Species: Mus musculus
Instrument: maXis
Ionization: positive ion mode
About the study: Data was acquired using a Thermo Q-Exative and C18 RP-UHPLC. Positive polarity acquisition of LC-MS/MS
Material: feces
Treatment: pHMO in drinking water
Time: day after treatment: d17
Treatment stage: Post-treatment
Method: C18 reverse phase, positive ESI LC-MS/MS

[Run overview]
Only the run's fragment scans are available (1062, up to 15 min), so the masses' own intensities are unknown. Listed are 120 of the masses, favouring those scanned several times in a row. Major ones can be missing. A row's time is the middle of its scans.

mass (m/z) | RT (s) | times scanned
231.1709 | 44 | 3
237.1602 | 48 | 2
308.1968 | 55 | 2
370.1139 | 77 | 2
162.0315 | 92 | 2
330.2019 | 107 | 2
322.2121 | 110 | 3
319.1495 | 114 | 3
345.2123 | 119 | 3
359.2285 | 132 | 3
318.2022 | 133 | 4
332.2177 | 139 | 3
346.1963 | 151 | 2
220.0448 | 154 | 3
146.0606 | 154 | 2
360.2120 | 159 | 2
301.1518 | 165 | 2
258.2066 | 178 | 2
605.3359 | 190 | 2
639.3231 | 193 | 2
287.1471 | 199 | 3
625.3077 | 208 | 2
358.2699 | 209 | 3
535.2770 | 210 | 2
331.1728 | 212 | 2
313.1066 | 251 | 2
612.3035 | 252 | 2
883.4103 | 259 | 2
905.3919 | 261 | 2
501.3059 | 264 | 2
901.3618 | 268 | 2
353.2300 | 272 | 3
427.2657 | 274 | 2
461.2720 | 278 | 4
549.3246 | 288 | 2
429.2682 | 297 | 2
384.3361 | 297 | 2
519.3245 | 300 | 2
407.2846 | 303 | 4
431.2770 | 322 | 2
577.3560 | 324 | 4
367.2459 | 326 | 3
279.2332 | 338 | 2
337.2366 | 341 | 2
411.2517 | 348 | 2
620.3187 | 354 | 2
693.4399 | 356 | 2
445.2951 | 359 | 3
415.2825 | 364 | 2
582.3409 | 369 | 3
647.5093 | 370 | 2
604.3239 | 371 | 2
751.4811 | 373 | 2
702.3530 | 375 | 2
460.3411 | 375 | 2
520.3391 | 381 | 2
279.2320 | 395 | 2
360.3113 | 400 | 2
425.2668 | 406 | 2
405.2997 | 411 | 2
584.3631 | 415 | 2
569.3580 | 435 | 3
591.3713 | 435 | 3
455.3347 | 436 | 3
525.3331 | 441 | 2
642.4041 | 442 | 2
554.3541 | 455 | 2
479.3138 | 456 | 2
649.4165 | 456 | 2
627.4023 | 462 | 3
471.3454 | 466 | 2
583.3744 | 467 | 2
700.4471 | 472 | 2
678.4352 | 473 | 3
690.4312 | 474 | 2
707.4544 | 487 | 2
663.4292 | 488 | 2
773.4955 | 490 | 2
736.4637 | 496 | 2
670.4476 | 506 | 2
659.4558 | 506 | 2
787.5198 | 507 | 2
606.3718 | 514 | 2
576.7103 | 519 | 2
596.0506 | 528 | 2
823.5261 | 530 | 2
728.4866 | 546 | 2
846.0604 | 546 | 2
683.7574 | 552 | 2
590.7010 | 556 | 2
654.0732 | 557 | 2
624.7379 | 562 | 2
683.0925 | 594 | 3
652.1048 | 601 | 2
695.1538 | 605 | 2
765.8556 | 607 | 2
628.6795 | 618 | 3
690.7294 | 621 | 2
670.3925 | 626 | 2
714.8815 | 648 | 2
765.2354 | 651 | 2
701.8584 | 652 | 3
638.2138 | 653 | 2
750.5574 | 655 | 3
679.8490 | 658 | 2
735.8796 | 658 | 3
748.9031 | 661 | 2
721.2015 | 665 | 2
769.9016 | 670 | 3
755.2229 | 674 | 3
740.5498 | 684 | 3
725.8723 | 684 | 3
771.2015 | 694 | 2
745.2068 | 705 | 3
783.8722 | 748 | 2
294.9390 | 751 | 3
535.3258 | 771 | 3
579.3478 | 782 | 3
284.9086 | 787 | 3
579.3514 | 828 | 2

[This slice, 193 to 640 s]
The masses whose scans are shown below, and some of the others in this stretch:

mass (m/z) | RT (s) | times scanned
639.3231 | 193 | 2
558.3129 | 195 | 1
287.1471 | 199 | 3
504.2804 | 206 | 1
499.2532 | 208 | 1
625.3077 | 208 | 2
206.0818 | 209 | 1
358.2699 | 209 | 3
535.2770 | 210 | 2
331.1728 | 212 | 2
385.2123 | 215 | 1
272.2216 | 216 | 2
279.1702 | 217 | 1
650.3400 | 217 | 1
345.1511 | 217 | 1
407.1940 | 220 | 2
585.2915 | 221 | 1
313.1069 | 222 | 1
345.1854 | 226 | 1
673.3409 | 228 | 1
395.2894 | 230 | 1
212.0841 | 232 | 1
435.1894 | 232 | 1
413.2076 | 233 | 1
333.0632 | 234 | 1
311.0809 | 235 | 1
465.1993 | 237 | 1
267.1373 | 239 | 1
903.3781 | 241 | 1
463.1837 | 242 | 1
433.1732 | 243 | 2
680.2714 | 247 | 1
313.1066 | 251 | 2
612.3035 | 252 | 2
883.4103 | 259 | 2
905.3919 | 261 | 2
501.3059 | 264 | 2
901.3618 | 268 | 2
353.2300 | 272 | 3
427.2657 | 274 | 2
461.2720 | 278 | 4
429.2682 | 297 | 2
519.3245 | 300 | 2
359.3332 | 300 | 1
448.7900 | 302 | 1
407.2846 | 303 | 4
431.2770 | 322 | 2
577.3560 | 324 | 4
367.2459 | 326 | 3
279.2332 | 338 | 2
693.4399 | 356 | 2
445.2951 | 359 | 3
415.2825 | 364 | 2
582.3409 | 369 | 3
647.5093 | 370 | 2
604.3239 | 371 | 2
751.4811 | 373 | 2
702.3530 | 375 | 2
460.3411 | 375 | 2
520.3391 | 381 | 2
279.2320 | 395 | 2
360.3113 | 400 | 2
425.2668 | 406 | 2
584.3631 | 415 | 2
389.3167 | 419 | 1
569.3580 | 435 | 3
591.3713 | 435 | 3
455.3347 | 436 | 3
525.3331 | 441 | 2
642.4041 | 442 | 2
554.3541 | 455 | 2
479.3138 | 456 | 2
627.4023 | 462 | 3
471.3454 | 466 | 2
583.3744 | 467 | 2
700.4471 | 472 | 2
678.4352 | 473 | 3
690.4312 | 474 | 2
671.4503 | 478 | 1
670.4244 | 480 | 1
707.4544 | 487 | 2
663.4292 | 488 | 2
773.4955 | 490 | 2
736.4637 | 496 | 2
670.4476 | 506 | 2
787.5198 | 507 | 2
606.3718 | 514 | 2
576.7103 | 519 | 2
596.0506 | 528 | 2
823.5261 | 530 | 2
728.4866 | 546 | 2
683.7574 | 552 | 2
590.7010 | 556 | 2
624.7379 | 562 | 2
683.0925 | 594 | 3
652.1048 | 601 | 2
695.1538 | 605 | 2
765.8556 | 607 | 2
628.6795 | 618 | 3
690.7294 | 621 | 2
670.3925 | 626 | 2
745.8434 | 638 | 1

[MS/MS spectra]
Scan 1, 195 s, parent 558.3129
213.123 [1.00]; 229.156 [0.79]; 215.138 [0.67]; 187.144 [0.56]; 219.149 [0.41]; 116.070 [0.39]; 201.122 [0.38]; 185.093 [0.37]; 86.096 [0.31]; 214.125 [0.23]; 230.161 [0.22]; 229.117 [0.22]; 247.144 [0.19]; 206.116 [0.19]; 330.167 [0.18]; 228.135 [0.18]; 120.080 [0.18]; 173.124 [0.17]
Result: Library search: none. Formula: undetermined. Small ions: 116.070 C5H10NO2+, 86.096 C5H12N+.

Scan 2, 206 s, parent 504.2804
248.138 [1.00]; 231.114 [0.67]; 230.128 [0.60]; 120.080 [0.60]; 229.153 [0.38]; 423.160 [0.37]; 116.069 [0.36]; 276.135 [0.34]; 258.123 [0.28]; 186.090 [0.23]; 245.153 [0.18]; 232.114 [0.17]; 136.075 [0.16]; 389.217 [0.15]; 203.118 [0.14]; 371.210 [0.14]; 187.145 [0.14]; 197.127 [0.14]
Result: Likely formula C25H37N5O6 ([M+H]+, ion C25H38N5O6+).
Structure candidates for C25H37N5O6 [M+H]+, most likely first:
CC(C)CC(NC(=O)C(Cc1ccccc1)NC(=O)C(N)CCC(N)=O)C(=O)N1CCCC1C(=O)O (in silico) 6%
CCC(C)C(NC(=O)C(Cc1ccccc1)NC(=O)C(N)CCC(N)=O)C(=O)N1CCCC1C(=O)O (in silico) 4%
none of these 90%
Annotated peaks:
120.080 = C8H10N+
136.075 = C8H10NO+
186.090 = C12H12NO+
187.145 = C9H19N2O2+
197.127 = C10H17N2O2+
203.118 = C12H15N2O+
230.128 = C13H16N3O+
231.114 = C13H15N2O2+
245.153 = C16H21O2+
248.138 = C13H18N3O2+
258.123 = C14H16N3O2+
276.135 = C14H18N3O3+
371.210 = C20H27N4O3+
389.217 = C20H29N4O4+

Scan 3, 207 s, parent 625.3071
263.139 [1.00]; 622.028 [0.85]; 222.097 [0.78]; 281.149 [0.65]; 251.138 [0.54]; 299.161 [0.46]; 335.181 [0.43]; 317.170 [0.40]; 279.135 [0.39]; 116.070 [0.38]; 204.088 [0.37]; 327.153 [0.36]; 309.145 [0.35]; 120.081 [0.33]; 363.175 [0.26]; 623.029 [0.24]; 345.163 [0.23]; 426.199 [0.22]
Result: Likely formula C29H44N4O11 ([M+H]+, ion C29H45N4O11+).
Structure candidates for C29H44N4O11 [M+H]+, most likely first:
CC(C)CC(NC(=O)C(CO)NCC(=O)C(O)C(O)C(O)CO)C(=O)NC(Cc1ccccc1)C(=O)N1CCCC1C(=O)O (in silico) 8%
CCC(C)C(NC(=O)C(CO)NCC(=O)C(O)C(O)C(O)CO)C(=O)NC(Cc1ccccc1)C(=O)N1CCCC1C(=O)O (in silico) 6%
none of these 86%
Annotated peaks:
116.070 = C5H10NO2+
120.081 = C8H10N+
204.088 = C8H14NO5+
222.097 = C8H16NO6+
251.138 = C13H19N2O3+
263.139 = C14H19N2O3+
279.135 = C14H19N2O4+
281.149 = C14H21N2O4+
299.161 = C14H23N2O5+
309.145 = C15H21N2O5+
317.170 = C14H25N2O6+
363.175 = C15H27N2O8+

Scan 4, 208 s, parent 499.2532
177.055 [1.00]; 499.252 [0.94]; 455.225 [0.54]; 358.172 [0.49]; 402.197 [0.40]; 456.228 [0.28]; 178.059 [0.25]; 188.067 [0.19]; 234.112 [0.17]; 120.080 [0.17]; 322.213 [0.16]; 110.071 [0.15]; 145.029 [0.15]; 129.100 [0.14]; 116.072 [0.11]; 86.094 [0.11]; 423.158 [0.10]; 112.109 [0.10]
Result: Likely formula C24H36N4O6 ([M+Na]+, ion C24H36N4NaO6+). Class: Polypeptides. Another ion of the same compound would help confirm this.
Annotated peaks:
110.071 = C5H8N3+
120.080 = C8H10N+
145.029 = C9H5O2+
177.055 = C10H9O3+
358.172 = C17H25N3NaO4+
402.197 = C19H29N3NaO5+ (loss of C5H7NO)
499.252 = C24H36N4NaO6+ (precursor)

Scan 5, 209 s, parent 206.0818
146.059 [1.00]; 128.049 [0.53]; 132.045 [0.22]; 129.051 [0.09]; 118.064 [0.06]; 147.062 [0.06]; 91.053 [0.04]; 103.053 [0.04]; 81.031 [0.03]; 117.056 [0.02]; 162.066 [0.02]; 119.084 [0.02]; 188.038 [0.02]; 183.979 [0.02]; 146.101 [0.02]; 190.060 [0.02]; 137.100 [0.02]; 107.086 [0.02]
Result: [M+H]+ of C11H11NO3; best candidate, uncertain: Methyl oxindole-3-acetate, COC(=O)CC1C(=O)Nc2ccccc21. Class: Indoles and derivatives.
Structure candidates for C11H11NO3 [M+H]+, most likely first:
Methyl oxindole-3-acetate, COC(=O)CC1C(=O)Nc2ccccc21 67%
2-(4-oxo-2,3-dihydro-1H-quinolin-2-yl)acetic acid, O=C(O)CC1CC(=O)c2ccccc2N1 4%
none of these 29%
Annotated peaks:
91.053 = C7H7+
118.064 = C8H8N+ (loss of C3H4O3)
128.049 = C9H6N+ (loss of C2H6O3)
132.045 = C8H6NO+ (loss of C3H6O2)
146.059 = C9H8NO+ (loss of C2H4O2)

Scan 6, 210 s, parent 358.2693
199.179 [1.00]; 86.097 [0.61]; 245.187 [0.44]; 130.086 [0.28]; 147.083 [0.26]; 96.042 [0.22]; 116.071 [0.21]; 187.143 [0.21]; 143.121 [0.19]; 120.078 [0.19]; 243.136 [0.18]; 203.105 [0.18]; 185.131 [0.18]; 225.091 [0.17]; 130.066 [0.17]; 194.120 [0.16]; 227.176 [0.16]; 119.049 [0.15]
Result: Ion formula probably C18H36N3O4+. This scan alone may not settle the call.
Structure candidates for C18H35N3O4 [M+H]+, most likely first:
Leu-leu-leu, CC(C)CC(N)C(=O)NC(CC(C)C)C(=O)NC(CC(C)C)C(=O)O 14%
Ile-Ile-Ile, CCC(C)C(N)C(=O)NC(C(=O)NC(C(=O)O)C(C)CC)C(C)CC 10%
Leu-Leu-Ile, CCC(C)C(NC(=O)C(CC(C)C)NC(=O)C(N)CC(C)C)C(=O)O 5%
Leu-Ile-Ile, CCC(C)C(NC(=O)C(NC(=O)C(N)CC(C)C)C(C)CC)C(=O)O 4%
Ile-Leu-Leu, CCC(C)C(N)C(=O)NC(CC(C)C)C(=O)NC(CC(C)C)C(=O)O 4%
none of these 63%
Annotated peaks:
86.097 = C5H12N+
116.071 = C5H10NO2+
119.049 = C8H7O+
130.066 = C9H8N+
130.086 = C6H12NO2+
185.131 = C14H17+
187.143 = C9H19N2O2+
199.179 = C11H23N2O+
227.176 = C12H23N2O2+
243.136 = C11H19N2O4+
245.187 = C12H25N2O3+

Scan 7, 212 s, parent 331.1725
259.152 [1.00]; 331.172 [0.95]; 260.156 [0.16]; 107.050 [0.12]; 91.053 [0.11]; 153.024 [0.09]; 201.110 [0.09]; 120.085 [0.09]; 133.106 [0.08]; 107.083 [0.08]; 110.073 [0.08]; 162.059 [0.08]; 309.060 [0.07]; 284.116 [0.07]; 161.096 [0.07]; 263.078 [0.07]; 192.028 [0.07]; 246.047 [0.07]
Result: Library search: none. Formula: undetermined.

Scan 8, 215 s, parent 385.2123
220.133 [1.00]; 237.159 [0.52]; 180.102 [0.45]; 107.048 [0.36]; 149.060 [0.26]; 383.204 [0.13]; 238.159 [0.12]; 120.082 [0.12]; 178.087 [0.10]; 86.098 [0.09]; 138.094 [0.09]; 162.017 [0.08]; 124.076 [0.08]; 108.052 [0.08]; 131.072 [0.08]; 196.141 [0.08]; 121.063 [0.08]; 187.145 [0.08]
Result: Ion formula probably C22H29N2O4+.
Annotated peaks:
86.098 = C5H12N+
107.048 = C7H7O+
120.082 = C8H10N+
124.076 = C7H10NO+
149.060 = C9H9O2+
178.087 = C10H12NO2+
180.102 = C10H14NO2+
187.145 = C9H19N2O2+
220.133 = C13H18NO2+
237.159 = C13H21N2O2+
238.159 = C17H20N+

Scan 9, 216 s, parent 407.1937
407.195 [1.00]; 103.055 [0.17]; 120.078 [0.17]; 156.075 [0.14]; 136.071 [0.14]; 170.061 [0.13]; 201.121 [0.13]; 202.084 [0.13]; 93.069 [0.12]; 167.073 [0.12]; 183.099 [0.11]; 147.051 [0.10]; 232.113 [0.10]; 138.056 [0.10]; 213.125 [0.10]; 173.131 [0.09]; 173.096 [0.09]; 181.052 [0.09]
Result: Ion formula probably C22H28N2NaO4+. Another ion of the same compound would help confirm this.
Annotated peaks:
93.069 = C7H9+
103.055 = C8H7+
120.078 = C6H11NNa+
138.056 = C7H8NO2+
170.061 = C11H8NO+
173.096 = C12H13O+
173.131 = C13H17+
183.099 = C8H16NaO3+
201.121 = C7H18N2NaO3+
202.084 = C10H13NNaO2+
213.125 = C13H18NaO+
232.113 = C17H14N+
407.195 = C22H28N2NaO4+ (precursor)

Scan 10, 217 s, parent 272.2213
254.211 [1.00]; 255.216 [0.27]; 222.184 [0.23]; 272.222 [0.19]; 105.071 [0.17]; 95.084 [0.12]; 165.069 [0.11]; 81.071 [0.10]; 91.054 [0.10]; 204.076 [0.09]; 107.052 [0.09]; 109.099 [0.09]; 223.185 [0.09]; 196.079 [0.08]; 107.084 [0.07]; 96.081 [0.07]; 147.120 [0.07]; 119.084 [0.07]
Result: Likely formula C15H29NO3 ([M+H]+, ion C15H30NO3+).
Annotated peaks:
81.071 = C6H9+
91.054 = C7H7+
96.081 = C6H10N+
119.084 = C9H11+
222.184 = C14H24NO+
254.211 = C15H28NO2+ (loss of H2O)
272.222 = C15H30NO3+ (precursor)

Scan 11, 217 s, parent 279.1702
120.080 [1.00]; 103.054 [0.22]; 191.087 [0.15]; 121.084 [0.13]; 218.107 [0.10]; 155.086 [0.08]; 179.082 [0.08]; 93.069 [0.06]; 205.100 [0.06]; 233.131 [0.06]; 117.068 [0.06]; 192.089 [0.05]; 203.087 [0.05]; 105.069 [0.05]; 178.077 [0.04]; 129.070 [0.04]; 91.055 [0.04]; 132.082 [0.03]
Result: [M+H]+ of C15H22N2O3; a weak lead is Phenylalanylisoleucine, CCC(C)C(NC(=O)C(N)Cc1ccccc1)C(=O)O or something close to it. Class: Carboxylic acids and derivatives.
Annotated peaks:
93.069 = C7H9+
103.054 = C8H7+
105.069 = C8H9+
120.080 = C8H10N+
155.086 = C12H11+
179.082 = C9H11N2O2+

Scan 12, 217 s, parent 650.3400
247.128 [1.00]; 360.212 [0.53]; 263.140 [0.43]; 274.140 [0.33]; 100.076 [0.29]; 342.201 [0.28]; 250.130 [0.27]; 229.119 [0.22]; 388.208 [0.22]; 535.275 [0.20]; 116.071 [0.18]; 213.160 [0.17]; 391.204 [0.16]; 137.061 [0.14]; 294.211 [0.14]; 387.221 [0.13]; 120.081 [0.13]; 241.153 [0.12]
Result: Likely formula C31H47N5O10 ([M+H]+, ion C31H48N5O10+).
Annotated peaks:
100.076 = C5H10NO+
116.071 = C5H10NO2+
120.081 = C8H10N+
213.160 = C11H21N2O2+
229.119 = C10H17N2O4+
247.128 = C10H19N2O5+
263.140 = C14H19N2O3+
274.140 = C11H20N3O5+
294.211 = C11H28N5O4+
342.201 = C16H28N3O5+
360.212 = C16H30N3O6+
388.208 = C17H30N3O7+
535.275 = C26H39N4O8+

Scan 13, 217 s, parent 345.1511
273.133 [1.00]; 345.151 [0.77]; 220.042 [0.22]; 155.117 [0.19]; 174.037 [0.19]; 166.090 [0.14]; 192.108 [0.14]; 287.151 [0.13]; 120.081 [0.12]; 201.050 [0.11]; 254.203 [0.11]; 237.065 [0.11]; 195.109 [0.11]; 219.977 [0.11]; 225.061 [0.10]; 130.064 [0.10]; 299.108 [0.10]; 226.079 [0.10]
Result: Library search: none. Formula: undetermined. Small ions: 120.081 C8H10N+.

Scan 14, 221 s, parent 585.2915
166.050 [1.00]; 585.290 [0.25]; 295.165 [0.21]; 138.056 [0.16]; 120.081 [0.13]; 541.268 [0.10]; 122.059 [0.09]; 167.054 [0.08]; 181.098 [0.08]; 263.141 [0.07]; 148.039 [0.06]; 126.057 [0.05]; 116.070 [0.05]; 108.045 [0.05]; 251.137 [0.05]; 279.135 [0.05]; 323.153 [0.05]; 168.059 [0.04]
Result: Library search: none. Formula: undetermined. Small ions: 120.081 C8H10N+, 116.070 C5H10NO2+, 108.045 C6H6NO+.

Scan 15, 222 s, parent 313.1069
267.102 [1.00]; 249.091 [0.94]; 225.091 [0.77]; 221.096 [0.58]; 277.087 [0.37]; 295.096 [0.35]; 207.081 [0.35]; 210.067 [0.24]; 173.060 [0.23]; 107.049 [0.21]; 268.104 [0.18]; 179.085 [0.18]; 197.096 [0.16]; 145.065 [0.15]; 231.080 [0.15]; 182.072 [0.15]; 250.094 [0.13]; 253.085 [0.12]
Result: Likely formula C18H16O5 ([M+H]+, ion C18H17O5+).
Annotated peaks:
107.049 = C7H7O+
145.065 = C10H9O+
173.060 = C11H9O2+
179.085 = C14H11+
197.096 = C14H13O+
207.081 = C15H11O+
221.096 = C16H13O+ (loss of C2H4O4)
225.091 = C15H13O2+ (loss of C3H4O3)
231.080 = C17H11O+
249.091 = C17H13O2+ (loss of CH2O2 + H2O)
253.085 = C16H13O3+ (loss of C2H4O2)
267.102 = C17H15O3+ (loss of CH2O2)
277.087 = C18H13O3+ (loss of 2 H2O)
295.096 = C18H15O4+ (loss of H2O)

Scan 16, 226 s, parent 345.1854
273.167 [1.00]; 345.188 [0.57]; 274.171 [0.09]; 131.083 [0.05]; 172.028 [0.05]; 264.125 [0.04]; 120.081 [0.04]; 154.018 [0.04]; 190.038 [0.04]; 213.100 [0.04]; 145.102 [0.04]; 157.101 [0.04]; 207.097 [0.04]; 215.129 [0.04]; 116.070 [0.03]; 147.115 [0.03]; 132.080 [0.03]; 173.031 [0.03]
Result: Likely formula C15H30O7 ([M+Na]+, ion C15H30NaO7+). This scan alone may not settle the call.
Structure candidates for C15H30O7 [M+Na]+, most likely first:
CC(O)COC(C)COC(C)COC(C)COCCC(=O)O 18%
CC(O)COC(C)COC(C)COC(C)COC(C)C(=O)O (in silico) 10%
CCCCOCCOCCOCCOCCOCCC(=O)O 6%
none of these 66%
Annotated peaks:
273.167 = C12H26NaO5+ (loss of C3H4O2)
345.188 = C15H30NaO7+ (precursor)

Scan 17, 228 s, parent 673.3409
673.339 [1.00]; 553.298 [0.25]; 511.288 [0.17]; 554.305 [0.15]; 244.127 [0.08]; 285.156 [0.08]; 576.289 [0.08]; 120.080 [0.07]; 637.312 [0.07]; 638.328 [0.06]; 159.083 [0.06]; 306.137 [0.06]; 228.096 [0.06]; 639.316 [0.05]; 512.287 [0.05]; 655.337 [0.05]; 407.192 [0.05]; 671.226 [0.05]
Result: Likely formula C32H50N4O10 ([M+Na]+, ion C32H50N4NaO10+). Another ion of the same compound would help confirm this.
Annotated peaks:
120.080 = C8H10N+
673.339 = C32H50N4NaO10+ (precursor)

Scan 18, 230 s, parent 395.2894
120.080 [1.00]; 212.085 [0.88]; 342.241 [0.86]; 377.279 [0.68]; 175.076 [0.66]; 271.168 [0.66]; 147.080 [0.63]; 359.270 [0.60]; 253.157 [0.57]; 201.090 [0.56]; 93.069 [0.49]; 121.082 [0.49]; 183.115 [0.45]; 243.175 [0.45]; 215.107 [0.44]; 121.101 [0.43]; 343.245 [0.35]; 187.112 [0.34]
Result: Ion formula probably C22H39N2O4+. This scan alone may not settle the call.
Annotated peaks:
93.069 = C7H9+
120.080 = C8H10N+
121.101 = C9H13+
147.080 = C10H11O+
175.076 = C11H11O2+
187.112 = C13H15O+
201.090 = C13H13O2+
215.107 = C14H15O2+
342.241 = C22H32NO2+ (loss of 2 H2O + NH3)
359.270 = C22H35N2O2+ (loss of 2 H2O)
377.279 = C22H37N2O3+ (loss of H2O)

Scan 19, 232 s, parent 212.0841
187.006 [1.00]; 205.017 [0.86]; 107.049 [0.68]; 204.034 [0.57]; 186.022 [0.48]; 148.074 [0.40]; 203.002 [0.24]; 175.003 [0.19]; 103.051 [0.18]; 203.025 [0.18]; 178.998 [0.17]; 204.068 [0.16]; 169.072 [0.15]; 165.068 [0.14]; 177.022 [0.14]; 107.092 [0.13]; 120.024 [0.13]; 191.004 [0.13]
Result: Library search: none. Formula: undetermined.

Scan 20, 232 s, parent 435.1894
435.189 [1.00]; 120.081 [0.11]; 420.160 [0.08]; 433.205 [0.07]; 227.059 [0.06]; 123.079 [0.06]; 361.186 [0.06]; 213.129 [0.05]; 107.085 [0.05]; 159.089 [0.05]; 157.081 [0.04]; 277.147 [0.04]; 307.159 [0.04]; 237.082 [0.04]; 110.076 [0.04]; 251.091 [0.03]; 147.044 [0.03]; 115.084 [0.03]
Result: Ion formula probably C23H28N2NaO5+. Another ion of the same compound would help confirm this.

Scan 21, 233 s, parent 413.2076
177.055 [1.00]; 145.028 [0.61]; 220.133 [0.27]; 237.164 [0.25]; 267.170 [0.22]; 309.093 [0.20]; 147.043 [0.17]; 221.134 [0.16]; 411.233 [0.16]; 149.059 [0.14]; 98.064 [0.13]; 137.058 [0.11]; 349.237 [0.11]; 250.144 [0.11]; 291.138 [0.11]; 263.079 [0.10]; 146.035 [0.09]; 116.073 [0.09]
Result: Likely formula C23H28N2O5 ([M+H]+, ion C23H29N2O5+). Class: Cinnamic acids and derivatives.
Annotated peaks:
137.058 = C8H9O2+
145.028 = C9H5O2+
147.043 = C9H7O2+
149.059 = C9H9O2+
177.055 = C10H9O3+
220.133 = C13H18NO2+
221.134 = C17H17+
237.164 = C18H21+
250.144 = C14H20NO3+
267.170 = C14H23N2O3+
291.138 = C20H19O2+

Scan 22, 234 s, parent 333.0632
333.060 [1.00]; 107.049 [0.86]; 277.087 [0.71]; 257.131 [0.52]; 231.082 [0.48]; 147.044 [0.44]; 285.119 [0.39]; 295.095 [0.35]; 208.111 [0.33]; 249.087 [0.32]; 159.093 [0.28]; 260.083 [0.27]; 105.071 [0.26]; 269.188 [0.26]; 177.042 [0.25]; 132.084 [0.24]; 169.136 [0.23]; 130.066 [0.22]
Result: Composition C12H14N4NaO4S+; not identified further. Another ion of the same compound would help confirm this.

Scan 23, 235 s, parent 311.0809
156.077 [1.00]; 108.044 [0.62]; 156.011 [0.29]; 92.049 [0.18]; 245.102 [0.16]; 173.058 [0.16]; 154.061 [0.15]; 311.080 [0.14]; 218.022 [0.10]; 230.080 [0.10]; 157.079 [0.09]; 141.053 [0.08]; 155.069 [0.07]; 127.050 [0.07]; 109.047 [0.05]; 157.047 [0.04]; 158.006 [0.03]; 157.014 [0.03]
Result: [M+H]+ of C12H14N4O4S, probably Sulfadimethoxine, COc1cc(NS(=O)(=O)c2ccc(N)cc2)nc(OC)n1. Class: Benzene and substituted derivatives.
Structure candidates for C12H14N4O4S [M+H]+, most likely first:
Sulfadimethoxine, COc1cc(NS(=O)(=O)c2ccc(N)cc2)nc(OC)n1 78%
sulphamoprine, COc1cc(OC)nc(NS(=O)(=O)c2ccc(N)cc2)n1 9%
Sulfadoxine, COc1ncnc(NS(=O)(=O)c2ccc(N)cc2)c1OC 5%
none of these 8%
Annotated peaks:
92.049 = C6H6N+
108.044 = C6H6NO+
127.050 = C5H7N2O2+
154.061 = C6H8N3O2+
156.011 = C6H6NO2S+
156.077 = C6H10N3O2+
218.022 = C6H8N3O4S+ (loss of C6H7N)
245.102 = C12H13N4O2+ (loss of H2O2S)
311.080 = C12H15N4O4S+ (precursor)

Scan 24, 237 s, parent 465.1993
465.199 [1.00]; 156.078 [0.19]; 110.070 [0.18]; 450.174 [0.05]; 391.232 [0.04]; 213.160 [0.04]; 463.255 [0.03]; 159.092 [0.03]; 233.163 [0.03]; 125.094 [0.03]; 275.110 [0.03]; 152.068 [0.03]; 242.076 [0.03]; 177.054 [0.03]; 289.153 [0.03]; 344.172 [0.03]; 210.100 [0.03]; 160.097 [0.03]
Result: Ion formula probably C24H30N2NaO6+. Another ion of the same compound would help confirm this.
Annotated peaks:
125.094 = C6H14NaO+
152.068 = C6H11NNaO2+
156.078 = C9H11NNa+
159.092 = C10H11N2+
160.097 = C7H14NO3+
177.054 = C10H9O3+
465.199 = C24H30N2NaO6+ (precursor)

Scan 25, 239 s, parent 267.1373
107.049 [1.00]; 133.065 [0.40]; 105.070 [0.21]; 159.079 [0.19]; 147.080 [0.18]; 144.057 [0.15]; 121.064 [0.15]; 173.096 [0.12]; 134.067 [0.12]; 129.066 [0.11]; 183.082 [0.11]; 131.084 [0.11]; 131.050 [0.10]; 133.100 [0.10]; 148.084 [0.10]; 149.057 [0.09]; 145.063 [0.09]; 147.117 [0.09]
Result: Likely formula C18H18O2 ([M+H]+, ion C18H19O2+).
Structure candidates, most likely first:
Enterodiol, OCC(Cc1cccc(O)c1)C(CO)Cc1cccc(O)c1 as [M+H-2H2O]+ 9%
Anolignan B, C=C(Cc1ccc(O)cc1)C(=C)Cc1ccc(O)cc1 as [M+H]+ 5%
Oc1ccc(C=CCCC=Cc2ccc(O)cc2)cc1 as [M+H]+ (in silico) 5%
4-[(1Z)-3-(4-hydroxyphenyl)-3-methylpenta-1,4-dienyl]phenol, C=CC(C)(C=Cc1ccc(O)cc1)c1ccc(O)cc1 as [M+H]+ 4%
4'-O-methylnyasol, C=CC(C=Cc1ccc(OC)cc1)c1ccc(O)cc1 as [M+H]+ 3%
none of these 74%
Annotated peaks:
105.070 = C8H9+
107.049 = C7H7O+
121.064 = C8H9O+
131.050 = C9H7O+
133.065 = C9H9O+
133.100 = C10H13+
147.080 = C10H11O+
147.117 = C11H15+
159.079 = C11H11O+
173.096 = C12H13O+ (loss of C6H6O)

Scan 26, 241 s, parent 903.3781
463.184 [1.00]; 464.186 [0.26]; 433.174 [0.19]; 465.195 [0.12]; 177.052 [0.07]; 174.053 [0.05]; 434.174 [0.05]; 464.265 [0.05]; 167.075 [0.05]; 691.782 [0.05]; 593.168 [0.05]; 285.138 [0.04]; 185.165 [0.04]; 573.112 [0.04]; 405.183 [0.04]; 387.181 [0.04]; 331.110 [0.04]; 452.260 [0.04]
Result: [2M+Na]+ of C24H28N2O6; a weak lead is Diferuloyl putrescine, COc1cc(C=CC(=O)NCCCCNC(=O)C=Cc2ccc(O)c(OC)c2)ccc1O or something close to it. Another ion of the same compound would help confirm this.
Annotated peaks:
174.053 = C8H9NNaO2+
177.052 = C8H10NaO3+

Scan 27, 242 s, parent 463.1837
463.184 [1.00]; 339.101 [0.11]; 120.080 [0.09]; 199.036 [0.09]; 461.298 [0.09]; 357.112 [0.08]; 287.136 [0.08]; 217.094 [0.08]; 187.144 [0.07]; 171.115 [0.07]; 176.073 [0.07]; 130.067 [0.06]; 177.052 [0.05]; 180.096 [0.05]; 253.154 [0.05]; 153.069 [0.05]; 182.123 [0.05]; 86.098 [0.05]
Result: Elutes with scan 26, and the two masses fit one molecule, C24H28N2O6, as [2M+Na]+ there and [M+Na]+ here. [M+Na]+ of C24H28N2O6, probably Diferuloyl putrescine, COc1cc(C=CC(=O)NCCCCNC(=O)C=Cc2ccc(O)c(OC)c2)ccc1O. Class: Cinnamic acids and derivatives. Another ion of the same compound would help confirm this.
Annotated peaks:
86.098 = C5H12N+
177.052 = C8H10NaO3+
217.094 = C10H14N2NaO2+
287.136 = C14H20N2NaO3+
463.184 = C24H28N2NaO6+ (precursor)

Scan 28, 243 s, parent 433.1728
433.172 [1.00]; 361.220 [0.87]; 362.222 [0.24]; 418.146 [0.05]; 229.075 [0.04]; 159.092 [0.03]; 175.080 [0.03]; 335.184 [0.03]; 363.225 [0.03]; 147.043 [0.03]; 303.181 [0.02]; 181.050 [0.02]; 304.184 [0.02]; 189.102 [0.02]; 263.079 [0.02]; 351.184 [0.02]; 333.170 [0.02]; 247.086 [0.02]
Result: Ion formula probably C23H26N2NaO5+.

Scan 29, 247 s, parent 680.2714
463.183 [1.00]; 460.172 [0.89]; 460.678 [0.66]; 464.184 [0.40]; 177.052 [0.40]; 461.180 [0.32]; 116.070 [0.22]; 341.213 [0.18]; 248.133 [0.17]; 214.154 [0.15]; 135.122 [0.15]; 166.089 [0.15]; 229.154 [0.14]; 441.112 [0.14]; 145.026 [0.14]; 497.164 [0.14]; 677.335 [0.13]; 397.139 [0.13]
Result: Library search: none. Formula: undetermined. Small ions: 116.070 C5H10NO2+.

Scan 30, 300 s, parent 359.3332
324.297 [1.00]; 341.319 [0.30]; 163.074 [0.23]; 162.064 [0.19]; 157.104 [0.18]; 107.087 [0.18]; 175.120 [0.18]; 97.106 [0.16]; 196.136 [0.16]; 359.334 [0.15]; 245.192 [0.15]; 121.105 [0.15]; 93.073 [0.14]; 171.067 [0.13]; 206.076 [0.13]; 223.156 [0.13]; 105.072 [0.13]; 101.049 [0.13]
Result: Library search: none. Formula: undetermined. Losses from the precursor: H2O + NH3 to 324.297.

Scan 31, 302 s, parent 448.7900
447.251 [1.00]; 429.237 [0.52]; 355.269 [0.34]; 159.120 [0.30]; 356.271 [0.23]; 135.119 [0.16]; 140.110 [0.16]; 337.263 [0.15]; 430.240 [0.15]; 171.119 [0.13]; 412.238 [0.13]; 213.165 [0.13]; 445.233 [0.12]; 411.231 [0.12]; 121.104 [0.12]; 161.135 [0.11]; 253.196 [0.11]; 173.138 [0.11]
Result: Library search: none. Formula: undetermined.

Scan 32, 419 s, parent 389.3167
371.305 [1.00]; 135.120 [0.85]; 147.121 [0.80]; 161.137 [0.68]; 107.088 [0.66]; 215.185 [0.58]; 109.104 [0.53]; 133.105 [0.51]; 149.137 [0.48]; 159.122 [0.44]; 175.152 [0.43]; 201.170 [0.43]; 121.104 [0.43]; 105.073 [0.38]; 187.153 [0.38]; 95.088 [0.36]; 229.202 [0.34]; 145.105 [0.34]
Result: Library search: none. Formula: undetermined. Losses from the precursor: H2O to 371.305.

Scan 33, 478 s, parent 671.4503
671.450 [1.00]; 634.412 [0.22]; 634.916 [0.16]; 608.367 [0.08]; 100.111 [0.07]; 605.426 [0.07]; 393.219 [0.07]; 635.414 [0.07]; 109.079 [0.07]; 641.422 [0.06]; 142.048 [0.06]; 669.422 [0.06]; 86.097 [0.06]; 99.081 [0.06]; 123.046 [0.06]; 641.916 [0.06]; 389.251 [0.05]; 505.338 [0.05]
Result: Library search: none. Formula: undetermined. Small ions: 100.111 C6H14N+, 99.081 C6H11O+, 86.097 C5H12N+.

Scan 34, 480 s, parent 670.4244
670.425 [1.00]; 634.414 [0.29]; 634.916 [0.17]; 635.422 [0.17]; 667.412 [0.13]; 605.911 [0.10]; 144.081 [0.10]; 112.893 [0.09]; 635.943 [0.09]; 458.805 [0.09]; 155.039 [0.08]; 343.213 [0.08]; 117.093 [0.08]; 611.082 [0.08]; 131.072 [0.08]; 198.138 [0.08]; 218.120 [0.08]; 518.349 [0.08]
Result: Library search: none. Formula: undetermined. Small ions: 144.081 C10H10N+.

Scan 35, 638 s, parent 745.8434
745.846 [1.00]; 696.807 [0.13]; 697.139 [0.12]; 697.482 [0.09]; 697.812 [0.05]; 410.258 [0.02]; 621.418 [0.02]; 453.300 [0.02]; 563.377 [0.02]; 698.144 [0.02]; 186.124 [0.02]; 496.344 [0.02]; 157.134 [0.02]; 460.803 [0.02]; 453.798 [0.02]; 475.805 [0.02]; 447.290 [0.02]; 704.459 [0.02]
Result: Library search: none. Formula: undetermined. Small ions: 157.134 C8H17N2O+.

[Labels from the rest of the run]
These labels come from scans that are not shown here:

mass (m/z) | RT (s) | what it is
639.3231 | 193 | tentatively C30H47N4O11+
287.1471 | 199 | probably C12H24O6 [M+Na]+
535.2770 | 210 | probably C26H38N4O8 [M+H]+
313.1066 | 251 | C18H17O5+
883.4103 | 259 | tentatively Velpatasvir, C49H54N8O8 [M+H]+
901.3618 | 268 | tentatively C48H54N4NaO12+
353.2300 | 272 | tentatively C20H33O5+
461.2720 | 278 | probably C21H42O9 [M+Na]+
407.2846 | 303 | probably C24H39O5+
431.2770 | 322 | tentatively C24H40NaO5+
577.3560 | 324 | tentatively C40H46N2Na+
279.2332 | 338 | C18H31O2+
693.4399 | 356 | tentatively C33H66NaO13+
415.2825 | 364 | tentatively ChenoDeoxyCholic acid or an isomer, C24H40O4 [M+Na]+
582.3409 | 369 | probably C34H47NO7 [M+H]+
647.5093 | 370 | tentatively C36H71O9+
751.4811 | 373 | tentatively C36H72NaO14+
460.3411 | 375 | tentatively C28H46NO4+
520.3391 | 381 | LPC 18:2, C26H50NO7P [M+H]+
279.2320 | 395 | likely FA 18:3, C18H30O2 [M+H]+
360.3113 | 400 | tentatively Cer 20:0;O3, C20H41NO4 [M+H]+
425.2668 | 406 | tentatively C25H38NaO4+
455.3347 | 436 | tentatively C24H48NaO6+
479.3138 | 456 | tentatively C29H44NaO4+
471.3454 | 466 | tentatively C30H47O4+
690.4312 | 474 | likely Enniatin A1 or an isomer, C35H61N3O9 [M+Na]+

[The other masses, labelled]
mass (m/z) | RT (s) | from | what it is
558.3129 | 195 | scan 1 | unknown
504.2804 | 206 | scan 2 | probably C25H37N5O6 [M+H]+
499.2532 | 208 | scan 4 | probably C24H36N4O6 [M+Na]+
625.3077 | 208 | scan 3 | probably C29H44N4O11 [M+H]+
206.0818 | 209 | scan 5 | tentatively Methyl oxindole-3-acetate, C11H11NO3 [M+H]+
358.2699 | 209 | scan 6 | tentatively C18H36N3O4+
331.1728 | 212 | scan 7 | unknown
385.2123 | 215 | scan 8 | tentatively C22H29N2O4+
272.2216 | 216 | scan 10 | probably C15H29NO3 [M+H]+
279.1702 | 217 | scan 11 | tentatively Phenylalanylisoleucine or an isomer, C15H22N2O3 [M+H]+
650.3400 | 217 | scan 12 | probably C31H47N5O10 [M+H]+
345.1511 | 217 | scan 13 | unknown
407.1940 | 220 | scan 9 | tentatively C22H28N2NaO4+
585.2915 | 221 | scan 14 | unknown
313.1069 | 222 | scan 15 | probably C18H16O5 [M+H]+
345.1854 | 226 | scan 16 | probably C15H30O7 [M+Na]+
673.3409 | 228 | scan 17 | probably C32H50N4O10 [M+Na]+
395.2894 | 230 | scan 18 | tentatively C22H39N2O4+
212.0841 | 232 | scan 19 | unknown
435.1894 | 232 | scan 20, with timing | probably [M+Na]+ of the molecule that gives 413.2076 (C23H28N2O5)
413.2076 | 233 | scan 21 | probably C23H28N2O5 [M+H]+
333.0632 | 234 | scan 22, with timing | probably [M+Na]+ of the molecule that gives 311.0809 (likely Sulfadimethoxine), often an added standard
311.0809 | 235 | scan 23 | likely Sulfadimethoxine, C12H14N4O4S [M+H]+, often an added standard
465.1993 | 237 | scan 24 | tentatively C24H30N2NaO6+
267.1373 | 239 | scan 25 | probably C18H18O2 [M+H]+
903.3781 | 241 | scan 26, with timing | probably [2M+Na]+ of the molecule that gives 463.1837 (likely Diferuloyl putrescine)
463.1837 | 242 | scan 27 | likely Diferuloyl putrescine, C24H28N2O6 [M+Na]+
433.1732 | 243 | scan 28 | tentatively C23H26N2NaO5+
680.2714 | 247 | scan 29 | unknown
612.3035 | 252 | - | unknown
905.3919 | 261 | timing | probably [M+Na]+ of the molecule that gives 883.4103 (tentatively Velpatasvir)
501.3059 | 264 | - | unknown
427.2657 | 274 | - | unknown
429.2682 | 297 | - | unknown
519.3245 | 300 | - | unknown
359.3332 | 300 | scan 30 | unknown
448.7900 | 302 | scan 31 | unknown
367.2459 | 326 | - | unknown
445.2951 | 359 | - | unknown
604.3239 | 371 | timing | probably [M+Na]+ of the molecule that gives 582.3409 (C34H47NO7)
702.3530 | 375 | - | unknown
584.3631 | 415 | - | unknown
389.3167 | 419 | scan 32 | unknown
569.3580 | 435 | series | probably an ethoxylated polymer, one of a series 44.026 Da apart in neutral mass
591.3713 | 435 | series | probably an ethoxylated polymer, one of a series 44.026 Da apart in neutral mass
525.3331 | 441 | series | probably an ethoxylated polymer, one of a series 44.026 Da apart in neutral mass
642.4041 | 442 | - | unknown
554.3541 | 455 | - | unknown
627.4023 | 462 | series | probably an ethoxylated polymer, one of a series 44.026 Da apart in neutral mass
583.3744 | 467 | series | probably an ethoxylated polymer, one of a series 44.026 Da apart in neutral mass
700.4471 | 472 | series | probably an ethoxylated polymer, one of a series 44.026 Da apart in neutral mass
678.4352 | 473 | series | probably an ethoxylated polymer, one of a series 44.026 Da apart in neutral mass
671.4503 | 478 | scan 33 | unknown
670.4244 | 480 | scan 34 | unknown
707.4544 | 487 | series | probably an ethoxylated polymer, one of a series 44.026 Da apart in neutral mass
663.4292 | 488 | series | probably an ethoxylated polymer, one of a series 44.026 Da apart in neutral mass
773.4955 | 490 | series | probably an ethoxylated polymer, one of a series 44.026 Da apart in neutral mass
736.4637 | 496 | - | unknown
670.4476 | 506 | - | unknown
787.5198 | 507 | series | probably an ethoxylated polymer, one of a series 44.026 Da apart in neutral mass
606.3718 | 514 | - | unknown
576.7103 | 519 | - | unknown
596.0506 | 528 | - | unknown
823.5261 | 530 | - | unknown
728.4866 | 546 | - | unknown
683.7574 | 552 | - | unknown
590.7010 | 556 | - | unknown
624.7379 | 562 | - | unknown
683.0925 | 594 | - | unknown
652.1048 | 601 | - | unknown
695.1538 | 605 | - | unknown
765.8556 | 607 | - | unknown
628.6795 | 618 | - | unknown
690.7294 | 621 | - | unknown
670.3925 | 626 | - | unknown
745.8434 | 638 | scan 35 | unknown

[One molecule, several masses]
- At 233 s, 2 masses probably come from one molecule, C23H28N2O5: 413.2076 [M+H]+ and 435.1894 [M+Na]+.
- At 235 s, 2 masses probably come from one molecule, likely Sulfadimethoxine (C12H14N4O4S), often an added standard: 311.0809 [M+H]+ and 333.0632 [M+Na]+.
- At 242 s, 2 masses probably come from one molecule, likely Diferuloyl putrescine (C24H28N2O6): 463.1837 [M+Na]+ and 903.3781 [2M+Na]+.
- At 259 s, 2 masses probably come from one molecule, tentatively Velpatasvir (C49H54N8O8): 883.4103 [M+H]+ and 905.3919 [M+Na]+.
- At 369 s, 2 masses probably come from one molecule, C34H47NO7: 582.3409 [M+H]+ and 604.3239 [M+Na]+.